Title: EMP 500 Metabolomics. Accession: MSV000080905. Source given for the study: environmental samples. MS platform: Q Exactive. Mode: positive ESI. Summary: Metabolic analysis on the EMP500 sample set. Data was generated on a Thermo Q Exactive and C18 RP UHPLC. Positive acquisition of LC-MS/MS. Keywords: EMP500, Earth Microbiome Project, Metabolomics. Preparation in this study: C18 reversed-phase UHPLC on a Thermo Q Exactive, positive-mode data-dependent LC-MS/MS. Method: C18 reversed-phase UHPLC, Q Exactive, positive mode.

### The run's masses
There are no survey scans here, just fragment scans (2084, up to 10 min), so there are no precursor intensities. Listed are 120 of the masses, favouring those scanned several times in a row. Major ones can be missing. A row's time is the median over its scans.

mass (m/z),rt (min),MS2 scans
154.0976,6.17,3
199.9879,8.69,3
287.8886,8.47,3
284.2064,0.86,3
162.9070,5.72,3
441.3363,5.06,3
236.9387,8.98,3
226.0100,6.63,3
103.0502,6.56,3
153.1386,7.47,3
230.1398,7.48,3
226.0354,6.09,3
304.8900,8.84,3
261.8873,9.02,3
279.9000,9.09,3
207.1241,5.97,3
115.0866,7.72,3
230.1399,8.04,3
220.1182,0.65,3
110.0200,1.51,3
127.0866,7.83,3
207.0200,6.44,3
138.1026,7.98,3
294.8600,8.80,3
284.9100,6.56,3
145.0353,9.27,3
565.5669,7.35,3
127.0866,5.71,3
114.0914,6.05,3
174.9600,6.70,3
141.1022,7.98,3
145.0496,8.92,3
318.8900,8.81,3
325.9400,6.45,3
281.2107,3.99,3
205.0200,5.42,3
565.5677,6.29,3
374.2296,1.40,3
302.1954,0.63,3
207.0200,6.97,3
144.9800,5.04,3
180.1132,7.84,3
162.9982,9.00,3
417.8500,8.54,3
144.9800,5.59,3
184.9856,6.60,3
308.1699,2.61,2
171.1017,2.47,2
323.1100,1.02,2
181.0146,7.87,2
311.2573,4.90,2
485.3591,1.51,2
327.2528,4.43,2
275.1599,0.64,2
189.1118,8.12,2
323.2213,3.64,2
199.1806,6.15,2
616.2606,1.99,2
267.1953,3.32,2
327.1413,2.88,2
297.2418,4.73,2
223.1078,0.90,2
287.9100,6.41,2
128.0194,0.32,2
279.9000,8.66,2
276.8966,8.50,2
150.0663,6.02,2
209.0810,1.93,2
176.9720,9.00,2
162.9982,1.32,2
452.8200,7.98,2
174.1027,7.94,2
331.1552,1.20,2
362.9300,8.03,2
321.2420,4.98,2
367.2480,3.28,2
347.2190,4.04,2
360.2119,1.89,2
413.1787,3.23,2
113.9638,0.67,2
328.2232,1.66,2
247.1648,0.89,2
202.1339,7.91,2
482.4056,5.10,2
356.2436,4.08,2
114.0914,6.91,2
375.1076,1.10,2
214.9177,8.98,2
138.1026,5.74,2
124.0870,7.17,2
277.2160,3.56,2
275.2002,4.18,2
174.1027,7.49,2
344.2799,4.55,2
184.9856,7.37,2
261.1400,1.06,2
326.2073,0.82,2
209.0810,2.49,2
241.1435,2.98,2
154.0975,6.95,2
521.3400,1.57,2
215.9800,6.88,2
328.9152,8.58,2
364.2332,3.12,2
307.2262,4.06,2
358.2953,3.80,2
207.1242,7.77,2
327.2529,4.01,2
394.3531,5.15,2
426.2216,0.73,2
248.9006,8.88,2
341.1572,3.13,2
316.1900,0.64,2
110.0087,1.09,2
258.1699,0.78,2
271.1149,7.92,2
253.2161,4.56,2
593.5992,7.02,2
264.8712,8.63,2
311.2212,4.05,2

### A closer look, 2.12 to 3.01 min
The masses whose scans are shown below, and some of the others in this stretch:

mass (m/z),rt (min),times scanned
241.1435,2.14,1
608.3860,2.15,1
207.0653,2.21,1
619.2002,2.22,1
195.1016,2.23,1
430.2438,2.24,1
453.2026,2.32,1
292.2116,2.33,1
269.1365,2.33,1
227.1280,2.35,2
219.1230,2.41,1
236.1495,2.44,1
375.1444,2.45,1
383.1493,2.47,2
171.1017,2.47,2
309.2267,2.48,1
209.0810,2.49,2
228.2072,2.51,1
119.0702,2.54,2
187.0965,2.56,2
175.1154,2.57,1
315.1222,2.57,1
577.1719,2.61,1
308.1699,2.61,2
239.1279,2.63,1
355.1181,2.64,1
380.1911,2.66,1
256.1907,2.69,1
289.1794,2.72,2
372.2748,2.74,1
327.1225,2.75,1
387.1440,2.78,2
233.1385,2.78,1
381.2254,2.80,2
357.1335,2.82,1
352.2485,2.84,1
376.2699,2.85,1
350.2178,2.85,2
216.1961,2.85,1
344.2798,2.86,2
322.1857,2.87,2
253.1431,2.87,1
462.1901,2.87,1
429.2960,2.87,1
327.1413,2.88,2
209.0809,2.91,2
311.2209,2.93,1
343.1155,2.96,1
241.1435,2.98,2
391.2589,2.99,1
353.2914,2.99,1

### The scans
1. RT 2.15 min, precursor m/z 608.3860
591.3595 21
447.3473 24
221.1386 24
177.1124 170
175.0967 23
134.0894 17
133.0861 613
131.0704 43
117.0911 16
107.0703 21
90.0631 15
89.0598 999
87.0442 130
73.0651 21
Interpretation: [M+NH4]+ of C26H54O14. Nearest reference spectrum HO-PEG13-OH, C(COCCOCCOCCOCCOCCOCCO)OCCOCCOCCOCCOCCOCCO; the fit is partial, so an isomer is as likely.
Fragment ions: 221.1386 C10H21O5+ | 177.1124 C8H17O4+ | 133.0861 C6H13O3+ | 117.0911 C6H13O2+ | 89.0598 C4H9O2+ | 87.0442 C4H7O2+ | 73.0651 C4H9O+

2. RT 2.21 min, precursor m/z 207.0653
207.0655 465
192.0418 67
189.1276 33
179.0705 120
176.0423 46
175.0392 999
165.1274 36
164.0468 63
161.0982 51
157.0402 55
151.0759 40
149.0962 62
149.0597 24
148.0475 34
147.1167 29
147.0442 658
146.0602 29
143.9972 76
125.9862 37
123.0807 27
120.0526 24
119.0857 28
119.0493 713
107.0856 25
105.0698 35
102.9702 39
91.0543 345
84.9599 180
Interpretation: Composition C11H11O4+; not identified further. Likely class: Cinnamic acids and derivatives.
Fragment ions: 207.0655 C11H11O4+ (precursor) | 179.0705 C10H11O3+ (loss of CO) | 175.0392 C10H7O3+ (loss of CH4O) | 151.0759 C9H11O2+ (loss of C2O2) | 147.0442 C9H7O2+ (loss of C2H4O2) | 119.0493 C8H7O+ (loss of C3H4O3) | 91.0543 C7H7+

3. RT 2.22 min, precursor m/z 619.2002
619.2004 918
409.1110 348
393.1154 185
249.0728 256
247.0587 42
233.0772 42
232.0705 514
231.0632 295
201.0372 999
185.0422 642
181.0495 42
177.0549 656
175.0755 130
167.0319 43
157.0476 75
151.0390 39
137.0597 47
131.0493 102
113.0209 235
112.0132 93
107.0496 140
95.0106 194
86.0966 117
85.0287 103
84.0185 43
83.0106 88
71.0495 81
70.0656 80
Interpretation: Fragments with one fitting formula: 107.0496 C7H7O+, 86.0966 C5H12N+, 85.0287 C4H5O2+, 71.0495 C4H7O+, 70.0656 C4H8N+.

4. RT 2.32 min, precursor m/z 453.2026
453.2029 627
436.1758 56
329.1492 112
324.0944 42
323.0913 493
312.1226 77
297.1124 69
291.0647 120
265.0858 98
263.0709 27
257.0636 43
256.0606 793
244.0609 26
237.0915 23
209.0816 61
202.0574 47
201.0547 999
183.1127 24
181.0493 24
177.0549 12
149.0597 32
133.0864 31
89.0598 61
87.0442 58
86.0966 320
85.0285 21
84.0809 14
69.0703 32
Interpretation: Ion C25H29N2O6+, likely [M+H]+ of C25H28N2O6; structure open.
Fragment ions: 453.2029 C25H29N2O6+ (precursor) | 436.1758 C25H26NO6+ (loss of NH3) | 329.1492 C18H21N2O4+ | 323.0913 C19H15O5+ | 312.1226 C18H18NO4+ | 297.1124 C18H17O4+ | 291.0647 C18H11O4+ | 265.0858 C17H13O3+ | 256.0606 C14H10NO4+ | 209.0816 C11H13O4+ | 201.0547 C12H9O3+ | 87.0442 C4H7O2+ | 86.0966 C5H12N+

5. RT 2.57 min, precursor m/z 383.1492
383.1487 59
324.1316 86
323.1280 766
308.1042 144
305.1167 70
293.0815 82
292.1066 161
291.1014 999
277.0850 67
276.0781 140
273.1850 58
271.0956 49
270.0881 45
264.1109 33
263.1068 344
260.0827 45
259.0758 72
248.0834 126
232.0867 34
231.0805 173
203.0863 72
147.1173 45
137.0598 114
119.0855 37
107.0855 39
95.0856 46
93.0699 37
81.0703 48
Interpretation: Ion C22H23O6+, likely [M+H]+ of C22H22O6; structure open.
Fragment ions: 383.1487 C22H23O6+ (precursor) | 323.1280 C20H19O4+ (loss of C2H4O2) | 308.1042 C19H16O4+• | 305.1167 C20H17O3+ (loss of C2H6O3) | 293.0815 C18H13O4+ (loss of C4H10O2) | 291.1014 C19H15O3+ (loss of C3H8O3) | 277.0850 C18H13O3+ | 276.0781 C18H12O3+• | 271.0956 C16H15O4+ | 263.1068 C18H15O2+ | 248.0834 C17H12O2+• | 231.0805 C17H11O+ | 203.0863 C16H11+ | 147.1173 C11H15+ | 137.0598 C8H9O2+ | 95.0856 C7H11+ | 81.0703 C6H9+
Possible structures (probability): COc1cc(-c2c(C)c(COC(C)=O)cc3cc(OC)c(O)cc23)ccc1O as [M+H]+ (in silico), p=0.07 | COc1cc(C2Oc3c(OC)cc(C=CCO)cc3C2COC(C)=O)ccc1O as [M+H-H2O]+ (in silico), p=0.03 | something else, p=0.90

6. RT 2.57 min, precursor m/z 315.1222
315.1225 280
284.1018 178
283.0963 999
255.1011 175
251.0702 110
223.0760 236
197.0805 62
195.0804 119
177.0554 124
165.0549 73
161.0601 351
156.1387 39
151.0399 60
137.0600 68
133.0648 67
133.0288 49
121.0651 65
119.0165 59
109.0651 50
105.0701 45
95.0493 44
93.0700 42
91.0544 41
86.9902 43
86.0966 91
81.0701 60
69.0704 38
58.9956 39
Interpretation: Mass differences fit CH4O to 283.0963, C2H4O2 to 255.1011. Tentative formulas, best first: C18H19O5+, score 0.79. Top candidate: [M+H]+ of C18H18O5. Assuming C18H19O5+: assigned product ions: 283.0963 C17H15O4+, 255.1011 C16H15O3+, 251.0702 C16H11O3+, 223.0760 C15H11O2+, 197.0805 C10H13O4+, 195.0804 C14H11O+, 177.0554 C10H9O3+, 165.0549 C9H9O3+, 161.0601 C10H9O2+, 151.0399 C8H7O3+, 137.0600 C8H9O2+, 133.0648 C9H9O+, 133.0288 C8H5O2+, 121.0651 C8H9O+, 109.0651 C7H9O+, 105.0701 C8H9+, 95.0493 C6H7O+, 93.0700 C7H9+, 91.0544 C7H7+, 81.0701 C6H9+.

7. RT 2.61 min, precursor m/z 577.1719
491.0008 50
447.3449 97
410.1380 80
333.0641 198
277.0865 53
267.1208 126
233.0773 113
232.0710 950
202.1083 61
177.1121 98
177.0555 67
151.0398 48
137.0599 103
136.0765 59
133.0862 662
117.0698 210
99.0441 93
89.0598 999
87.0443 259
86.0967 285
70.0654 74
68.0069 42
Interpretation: Fragments with one fitting formula: 136.0765 C8H10NO+, 117.0698 C9H9+, 89.0598 C4H9O2+, 87.0443 C4H7O2+, 86.0967 C5H12N+, 70.0654 C4H8N+.

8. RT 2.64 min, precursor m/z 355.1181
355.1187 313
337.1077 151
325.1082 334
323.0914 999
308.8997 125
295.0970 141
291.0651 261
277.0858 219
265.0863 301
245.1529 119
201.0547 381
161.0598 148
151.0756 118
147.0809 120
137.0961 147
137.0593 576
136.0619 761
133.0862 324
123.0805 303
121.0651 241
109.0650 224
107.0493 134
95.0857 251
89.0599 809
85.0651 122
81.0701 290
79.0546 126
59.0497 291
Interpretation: Ion C20H19O6+, likely [M+H]+ of C20H18O6; structure open.
Fragment ions: 355.1187 C20H19O6+ (precursor) | 337.1077 C20H17O5+ (loss of H2O) | 325.1082 C19H17O5+ (loss of CH2O) | 323.0914 C19H15O5+ (loss of CH4O) | 295.0970 C18H15O4+ (loss of C2H4O2) | 291.0651 C18H11O4+ | 277.0858 C18H13O3+ (loss of C2H6O3) | 265.0863 C17H13O3+ (loss of C3H6O3) | 201.0547 C12H9O3+ | 161.0598 C10H9O2+ | 151.0756 C9H11O2+ | 147.0809 C10H11O+ | 137.0961 C9H13O+ | 137.0593 C8H9O2+ | 123.0805 C8H11O+ | 121.0651 C8H9O+ | 109.0650 C7H9O+ | 107.0493 C7H7O+ | 95.0857 C7H11+ | 89.0599 C4H9O2+ | 85.0651 C5H9O+ | 81.0701 C6H9+ | 79.0546 C6H7+ | 59.0497 C3H7O+

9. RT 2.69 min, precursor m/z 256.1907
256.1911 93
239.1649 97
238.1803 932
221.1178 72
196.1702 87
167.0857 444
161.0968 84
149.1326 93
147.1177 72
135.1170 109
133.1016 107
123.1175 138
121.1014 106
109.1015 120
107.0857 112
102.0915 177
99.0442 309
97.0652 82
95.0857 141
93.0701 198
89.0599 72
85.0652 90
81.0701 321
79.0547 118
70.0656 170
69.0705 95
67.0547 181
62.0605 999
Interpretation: Tentatively the lipid NAE 12:2;O (C14H25NO3, [M+H]+).
Fragment ions: 256.1911 C14H26NO3+ (precursor) | 239.1649 C14H23O3+ (loss of NH3) | 238.1803 C14H24NO2+ (loss of H2O) | 196.1702 C12H22NO+ (loss of C2H4O2) | 161.0968 C11H13O+ | 149.1326 C11H17+ | 147.1177 C11H15+ | 135.1170 C10H15+ | 133.1016 C10H13+ | 123.1175 C9H15+ | 121.1014 C9H13+ | 109.1015 C8H13+ | 107.0857 C8H11+ | 102.0915 C5H12NO+ | 99.0442 C5H7O2+ | 97.0652 C6H9O+ | 95.0857 C7H11+ | 93.0701 C7H9+ | 85.0652 C5H9O+ | 81.0701 C6H9+ | 79.0547 C6H7+ | 70.0656 C4H8N+ | 69.0705 C5H9+ | 67.0547 C5H7+ | 62.0605 C2H8NO+

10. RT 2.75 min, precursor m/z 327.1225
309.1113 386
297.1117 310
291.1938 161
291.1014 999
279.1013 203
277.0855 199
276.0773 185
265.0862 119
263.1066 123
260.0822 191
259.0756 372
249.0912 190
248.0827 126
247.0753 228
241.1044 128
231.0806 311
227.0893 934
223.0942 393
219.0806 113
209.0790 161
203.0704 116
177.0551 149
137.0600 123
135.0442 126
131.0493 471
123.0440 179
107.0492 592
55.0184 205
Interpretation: Tentatively COc1cc(C=CC=O)cc2c1OC(c1ccc(O)cc1)C2CO or a related isomer (C19H18O5, [M+H]+).
Fragment ions: 309.1113 C19H17O4+ (loss of H2O) | 297.1117 C18H17O4+ (loss of CH2O) | 291.1014 C19H15O3+ (loss of 2 H2O) | 279.1013 C18H15O3+ (loss of CH4O2) | 277.0855 C18H13O3+ | 276.0773 C18H12O3+• | 265.0862 C17H13O3+ (loss of C2H6O2) | 263.1066 C18H15O2+ (loss of CH2O2 + H2O) | 260.0822 C18H12O2+• | 259.0756 C18H11O2+ | 249.0912 C17H13O2+ (loss of C2H6O3) | 248.0827 C17H12O2+• | 247.0753 C17H11O2+ | 231.0806 C17H11O+ | 219.0806 C16H11O+ | 203.0704 C12H11O3+ | 177.0551 C10H9O3+ | 137.0600 C8H9O2+ | 135.0442 C8H7O2+ | 131.0493 C9H7O+ | 123.0440 C7H7O2+ | 107.0492 C7H7O+ | 55.0184 C3H3O+
Possible structures for C19H18O5 [M+H]+ (probability): COc1cc(C=CC=O)cc2c1OC(c1ccc(O)cc1)C2CO, p=0.32 | COc1cc(C2Oc3ccc(C=CC=O)cc3C2CO)ccc1O, p=0.04 | something else, p=0.64

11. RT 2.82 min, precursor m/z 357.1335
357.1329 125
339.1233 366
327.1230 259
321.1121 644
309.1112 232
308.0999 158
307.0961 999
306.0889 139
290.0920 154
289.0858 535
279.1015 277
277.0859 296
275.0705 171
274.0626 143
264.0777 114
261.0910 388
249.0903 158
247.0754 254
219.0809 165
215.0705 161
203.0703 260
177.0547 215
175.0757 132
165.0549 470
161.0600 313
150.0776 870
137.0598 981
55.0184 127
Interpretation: Composition C20H21O6+; not identified further.
Fragment ions: 357.1329 C20H21O6+ (precursor) | 339.1233 C20H19O5+ (loss of H2O) | 327.1230 C19H19O5+ (loss of CH2O) | 321.1121 C20H17O4+ (loss of 2 H2O) | 309.1112 C19H17O4+ (loss of CH4O2) | 307.0961 C19H15O4+ | 306.0889 C19H14O4+• | 289.0858 C19H13O3+ | 279.1015 C18H15O3+ (loss of C2H6O3) | 277.0859 C18H13O3+ | 275.0705 C18H11O3+ | 274.0626 C18H10O3+• | 264.0777 C17H12O3+• | 261.0910 C18H13O2+ | 249.0903 C17H13O2+ | 247.0754 C17H11O2+ | 219.0809 C16H11O+ | 215.0705 C13H11O3+ | 203.0703 C12H11O3+ | 177.0547 C10H9O3+ | 175.0757 C11H11O2+ | 165.0549 C9H9O3+ | 161.0600 C10H9O2+ | 137.0598 C8H9O2+ | 55.0184 C3H3O+

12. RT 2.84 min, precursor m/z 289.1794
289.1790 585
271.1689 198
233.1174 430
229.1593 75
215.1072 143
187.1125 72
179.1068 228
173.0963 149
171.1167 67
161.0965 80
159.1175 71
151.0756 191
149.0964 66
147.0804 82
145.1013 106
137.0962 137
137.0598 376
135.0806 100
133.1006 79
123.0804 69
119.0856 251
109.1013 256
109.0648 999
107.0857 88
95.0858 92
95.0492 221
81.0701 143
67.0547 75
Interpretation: Composition C18H25O3+; not identified further.
Fragment ions: 289.1790 C18H25O3+ (precursor) | 271.1689 C18H23O2+ (loss of H2O) | 233.1174 C14H17O3+ (loss of C4H8) | 229.1593 C16H21O+ (loss of C2H4O2) | 215.1072 C14H15O2+ (loss of C4H10O) | 187.1125 C13H15O+ | 179.1068 C11H15O2+ | 173.0963 C12H13O+ | 171.1167 C13H15+ | 161.0965 C11H13O+ | 159.1175 C12H15+ | 151.0756 C9H11O2+ | 149.0964 C10H13O+ | 147.0804 C10H11O+ | 145.1013 C11H13+ | 137.0962 C9H13O+ | 137.0598 C8H9O2+ | 135.0806 C9H11O+ | 133.1006 C10H13+ | 123.0804 C8H11O+ | 119.0856 C9H11+ | 109.1013 C8H13+ | 109.0648 C7H9O+ | 107.0857 C8H11+ | 95.0858 C7H11+ | 95.0492 C6H7O+ | 81.0701 C6H9+ | 67.0547 C5H7+

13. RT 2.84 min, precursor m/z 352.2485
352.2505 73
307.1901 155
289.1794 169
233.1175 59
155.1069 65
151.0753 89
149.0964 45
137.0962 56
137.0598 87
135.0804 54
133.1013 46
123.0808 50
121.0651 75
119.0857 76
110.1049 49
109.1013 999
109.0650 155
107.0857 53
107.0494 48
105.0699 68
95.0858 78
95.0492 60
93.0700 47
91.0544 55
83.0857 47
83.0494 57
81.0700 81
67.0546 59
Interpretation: Composition C20H34NO4+; not identified further. Likely class: Prenol lipids.
Fragment ions: 352.2505 C20H34NO4+ (precursor) | 307.1901 C18H27O4+ (loss of C2H7N) | 289.1794 C18H25O3+ | 155.1069 C9H15O2+ | 151.0753 C9H11O2+ | 149.0964 C10H13O+ | 137.0962 C9H13O+ | 137.0598 C8H9O2+ | 135.0804 C9H11O+ | 133.1013 C10H13+ | 123.0808 C8H11O+ | 121.0651 C8H9O+ | 119.0857 C9H11+ | 109.1013 C8H13+ | 109.0650 C7H9O+ | 107.0857 C8H11+ | 107.0494 C7H7O+ | 105.0699 C8H9+ | 95.0858 C7H11+ | 95.0492 C6H7O+ | 93.0700 C7H9+ | 91.0544 C7H7+ | 83.0857 C6H11+ | 83.0494 C5H7O+ | 81.0700 C6H9+ | 67.0546 C5H7+

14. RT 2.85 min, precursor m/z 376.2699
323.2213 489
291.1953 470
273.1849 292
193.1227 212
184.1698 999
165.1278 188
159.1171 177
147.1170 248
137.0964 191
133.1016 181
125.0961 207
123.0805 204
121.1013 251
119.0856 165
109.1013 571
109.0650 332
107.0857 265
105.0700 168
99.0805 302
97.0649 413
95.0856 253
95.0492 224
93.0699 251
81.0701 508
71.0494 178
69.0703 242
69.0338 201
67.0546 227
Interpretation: Composition C19H38NO6+; not identified further.
Fragment ions: 323.2213 C19H31O4+ (loss of 2 H2O + NH3) | 291.1953 C18H27O3+ | 273.1849 C18H25O2+ | 193.1227 C12H17O2+ | 184.1698 C11H22NO+ | 165.1278 C11H17O+ | 159.1171 C12H15+ | 147.1170 C11H15+ | 137.0964 C9H13O+ | 133.1016 C10H13+ | 125.0961 C8H13O+ | 123.0805 C8H11O+ | 121.1013 C9H13+ | 119.0856 C9H11+ | 109.1013 C8H13+ | 109.0650 C7H9O+ | 107.0857 C8H11+ | 105.0700 C8H9+ | 99.0805 C6H11O+ | 97.0649 C6H9O+ | 95.0856 C7H11+ | 95.0492 C6H7O+ | 93.0699 C7H9+ | 81.0701 C6H9+ | 71.0494 C4H7O+ | 69.0703 C5H9+ | 69.0338 C4H5O+ | 67.0546 C5H7+

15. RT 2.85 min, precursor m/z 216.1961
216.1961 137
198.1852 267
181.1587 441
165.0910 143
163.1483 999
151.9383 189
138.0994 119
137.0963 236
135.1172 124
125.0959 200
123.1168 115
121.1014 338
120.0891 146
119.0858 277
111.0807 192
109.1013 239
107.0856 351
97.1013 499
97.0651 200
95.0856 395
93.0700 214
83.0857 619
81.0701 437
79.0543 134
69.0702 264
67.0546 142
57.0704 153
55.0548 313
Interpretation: Composition C12H26NO2+; not identified further.
Fragment ions: 216.1961 C12H26NO2+ (precursor) | 198.1852 C12H24NO+ (loss of H2O) | 181.1587 C12H21O+ (loss of H2O + NH3) | 163.1483 C12H19+ (loss of 2 H2O + NH3) | 135.1172 C10H15+ | 123.1168 C9H15+ | 121.1014 C9H13+ | 111.0807 C7H11O+ | 109.1013 C8H13+ | 107.0856 C8H11+ | 97.1013 C7H13+ | 97.0651 C6H9O+ | 95.0856 C7H11+ | 93.0700 C7H9+ | 83.0857 C6H11+ | 81.0701 C6H9+ | 79.0543 C6H7+ | 69.0702 C5H9+ | 67.0546 C5H7+ | 57.0704 C4H9+ | 55.0548 C4H7+

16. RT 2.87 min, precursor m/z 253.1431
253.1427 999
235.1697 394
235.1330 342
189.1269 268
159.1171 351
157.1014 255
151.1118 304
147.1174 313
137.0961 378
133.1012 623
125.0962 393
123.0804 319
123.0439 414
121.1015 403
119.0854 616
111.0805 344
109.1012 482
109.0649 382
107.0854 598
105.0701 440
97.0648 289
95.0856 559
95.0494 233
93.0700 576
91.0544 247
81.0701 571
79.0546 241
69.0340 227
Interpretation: Composition C14H21O4+; not identified further.
Fragment ions: 253.1427 C14H21O4+ (precursor) | 235.1330 C14H19O3+ (loss of H2O) | 189.1269 C13H17O+ (loss of CH2O2 + H2O) | 159.1171 C12H15+ (loss of C2H6O4) | 157.1014 C12H13+ | 151.1118 C10H15O+ | 147.1174 C11H15+ | 137.0961 C9H13O+ | 133.1012 C10H13+ | 125.0962 C8H13O+ | 123.0804 C8H11O+ | 123.0439 C7H7O2+ | 121.1015 C9H13+ | 119.0854 C9H11+ | 111.0805 C7H11O+ | 109.1012 C8H13+ | 109.0649 C7H9O+ | 107.0854 C8H11+ | 105.0701 C8H9+ | 97.0648 C6H9O+ | 95.0856 C7H11+ | 95.0494 C6H7O+ | 93.0700 C7H9+ | 91.0544 C7H7+ | 81.0701 C6H9+ | 79.0546 C6H7+ | 69.0340 C4H5O+

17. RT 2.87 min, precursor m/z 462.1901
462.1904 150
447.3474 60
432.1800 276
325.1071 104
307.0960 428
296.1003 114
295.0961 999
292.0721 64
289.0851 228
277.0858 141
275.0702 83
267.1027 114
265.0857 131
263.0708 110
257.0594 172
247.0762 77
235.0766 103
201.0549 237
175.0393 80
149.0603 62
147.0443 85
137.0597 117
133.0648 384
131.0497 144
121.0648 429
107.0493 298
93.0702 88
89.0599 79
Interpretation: Ion C27H28NO6+, likely [M+H]+ of C27H27NO6; structure open. Likely class: 2-arylbenzofuran flavonoids.
Fragment ions: 462.1904 C27H28NO6+ (precursor) | 432.1800 C26H26NO5+ (loss of CH2O) | 325.1071 C19H17O5+ | 307.0960 C19H15O4+ | 295.0961 C18H15O4+ | 289.0851 C19H13O3+ | 277.0858 C18H13O3+ | 275.0702 C18H11O3+ | 267.1027 C17H15O3+ | 265.0857 C17H13O3+ | 263.0708 C17H11O3+ | 247.0762 C17H11O2+ | 235.0766 C16H11O2+ | 201.0549 C12H9O3+ | 175.0393 C10H7O3+ | 149.0603 C9H9O2+ | 147.0443 C9H7O2+ | 137.0597 C8H9O2+ | 133.0648 C9H9O+ | 131.0497 C9H7O+ | 121.0648 C8H9O+ | 107.0493 C7H7O+ | 93.0702 C7H9+
Possible structures for C27H27NO6 [M+H]+ (probability): COc1cc(C=CC(=O)NCCc2ccc(O)cc2)cc2c1OC(c1ccc(O)cc1)C2CO (in silico), p=0.15 | something else, p=0.85

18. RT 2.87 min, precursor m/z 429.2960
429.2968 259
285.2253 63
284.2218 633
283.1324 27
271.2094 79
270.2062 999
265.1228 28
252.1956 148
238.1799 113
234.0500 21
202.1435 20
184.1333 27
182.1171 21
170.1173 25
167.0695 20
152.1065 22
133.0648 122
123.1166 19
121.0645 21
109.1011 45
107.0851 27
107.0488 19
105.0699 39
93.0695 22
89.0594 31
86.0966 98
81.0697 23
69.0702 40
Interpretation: Fragments with one fitting formula: 86.0966 C5H12N+. Tentative formulas, best first: C22H41N2O6+, score 0.32.

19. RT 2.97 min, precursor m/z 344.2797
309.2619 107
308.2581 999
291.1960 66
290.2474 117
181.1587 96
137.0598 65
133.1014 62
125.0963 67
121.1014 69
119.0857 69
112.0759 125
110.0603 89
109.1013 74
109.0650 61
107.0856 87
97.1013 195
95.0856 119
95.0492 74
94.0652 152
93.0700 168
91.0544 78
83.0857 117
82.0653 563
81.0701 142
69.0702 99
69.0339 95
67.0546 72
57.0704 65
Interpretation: Composition C19H38NO4+; not identified further.
Fragment ions: 308.2581 C19H34NO2+ (loss of 2 H2O) | 290.2474 C19H32NO+ (loss of 3 H2O) | 181.1587 C12H21O+ | 137.0598 C8H9O2+ | 133.1014 C10H13+ | 125.0963 C8H13O+ | 121.1014 C9H13+ | 119.0857 C9H11+ | 112.0759 C6H10NO+ | 110.0603 C6H8NO+ | 109.1013 C8H13+ | 109.0650 C7H9O+ | 107.0856 C8H11+ | 97.1013 C7H13+ | 95.0856 C7H11+ | 95.0492 C6H7O+ | 94.0652 C6H8N+ | 93.0700 C7H9+ | 91.0544 C7H7+ | 83.0857 C6H11+ | 82.0653 C5H8N+ | 81.0701 C6H9+ | 69.0702 C5H9+ | 69.0339 C4H5O+ | 67.0546 C5H7+ | 57.0704 C4H9+

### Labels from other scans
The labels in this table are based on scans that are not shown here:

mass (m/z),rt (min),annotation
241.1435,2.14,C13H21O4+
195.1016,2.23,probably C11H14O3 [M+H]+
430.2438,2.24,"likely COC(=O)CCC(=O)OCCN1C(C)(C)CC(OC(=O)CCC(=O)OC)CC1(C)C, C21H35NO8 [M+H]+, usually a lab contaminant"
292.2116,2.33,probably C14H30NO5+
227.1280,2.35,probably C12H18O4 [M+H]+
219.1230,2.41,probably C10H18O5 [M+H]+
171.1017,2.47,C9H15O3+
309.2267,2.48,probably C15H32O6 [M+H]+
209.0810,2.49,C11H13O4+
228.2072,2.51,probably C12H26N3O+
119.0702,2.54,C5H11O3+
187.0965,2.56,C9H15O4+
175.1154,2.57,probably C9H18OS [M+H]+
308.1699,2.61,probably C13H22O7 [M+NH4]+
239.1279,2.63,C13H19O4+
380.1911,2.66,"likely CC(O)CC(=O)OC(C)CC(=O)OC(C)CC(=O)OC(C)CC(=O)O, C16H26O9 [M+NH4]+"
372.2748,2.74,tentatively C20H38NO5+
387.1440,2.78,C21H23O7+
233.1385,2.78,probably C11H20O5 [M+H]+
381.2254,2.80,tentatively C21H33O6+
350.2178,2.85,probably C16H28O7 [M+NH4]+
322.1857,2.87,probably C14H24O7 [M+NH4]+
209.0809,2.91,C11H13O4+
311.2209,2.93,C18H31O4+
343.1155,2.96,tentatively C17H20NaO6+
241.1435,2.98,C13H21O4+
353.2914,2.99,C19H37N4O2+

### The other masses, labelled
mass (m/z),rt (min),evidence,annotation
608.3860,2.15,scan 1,"tentatively HO-PEG13-OH or an isomer, C26H54O14 [M+NH4]+, usually a lab contaminant"
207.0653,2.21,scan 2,C11H11O4+
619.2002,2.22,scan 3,no label
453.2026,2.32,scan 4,probably C25H28N2O6 [M+H]+
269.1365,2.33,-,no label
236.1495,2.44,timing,probably [M+NH4]+ of the molecule that gives 219.1230 (C10H18O5)
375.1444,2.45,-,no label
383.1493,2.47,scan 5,probably C22H22O6 [M+H]+
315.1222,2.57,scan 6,no label
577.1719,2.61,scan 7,no label
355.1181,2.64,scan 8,probably C20H18O6 [M+H]+
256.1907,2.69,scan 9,"tentatively NAE 12:2;O, C14H25NO3 [M+H]+"
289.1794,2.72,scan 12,C18H25O3+
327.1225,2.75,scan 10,"tentatively COc1cc(C=CC=O)cc2c1OC(c1ccc(O)cc1)C2CO or an isomer, C19H18O5 [M+H]+"
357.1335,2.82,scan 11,C20H21O6+
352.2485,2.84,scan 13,C20H34NO4+
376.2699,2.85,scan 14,C19H38NO6+
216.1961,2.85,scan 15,C12H26NO2+
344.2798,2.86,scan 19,C19H38NO4+
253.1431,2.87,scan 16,C14H21O4+
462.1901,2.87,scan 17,probably C27H27NO6 [M+H]+
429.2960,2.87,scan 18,no label
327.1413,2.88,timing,probably [M+Na]+ of the molecule that gives 322.1857 (C14H24O7)
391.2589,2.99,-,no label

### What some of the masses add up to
- At 2.41 min, 2 masses probably come from one molecule, C10H18O5: 219.1230 [M+H]+ and 236.1495 [M+NH4]+.
- At 2.87 min, 2 masses probably come from one molecule, C14H24O7: 322.1857 [M+NH4]+ and 327.1413 [M+Na]+.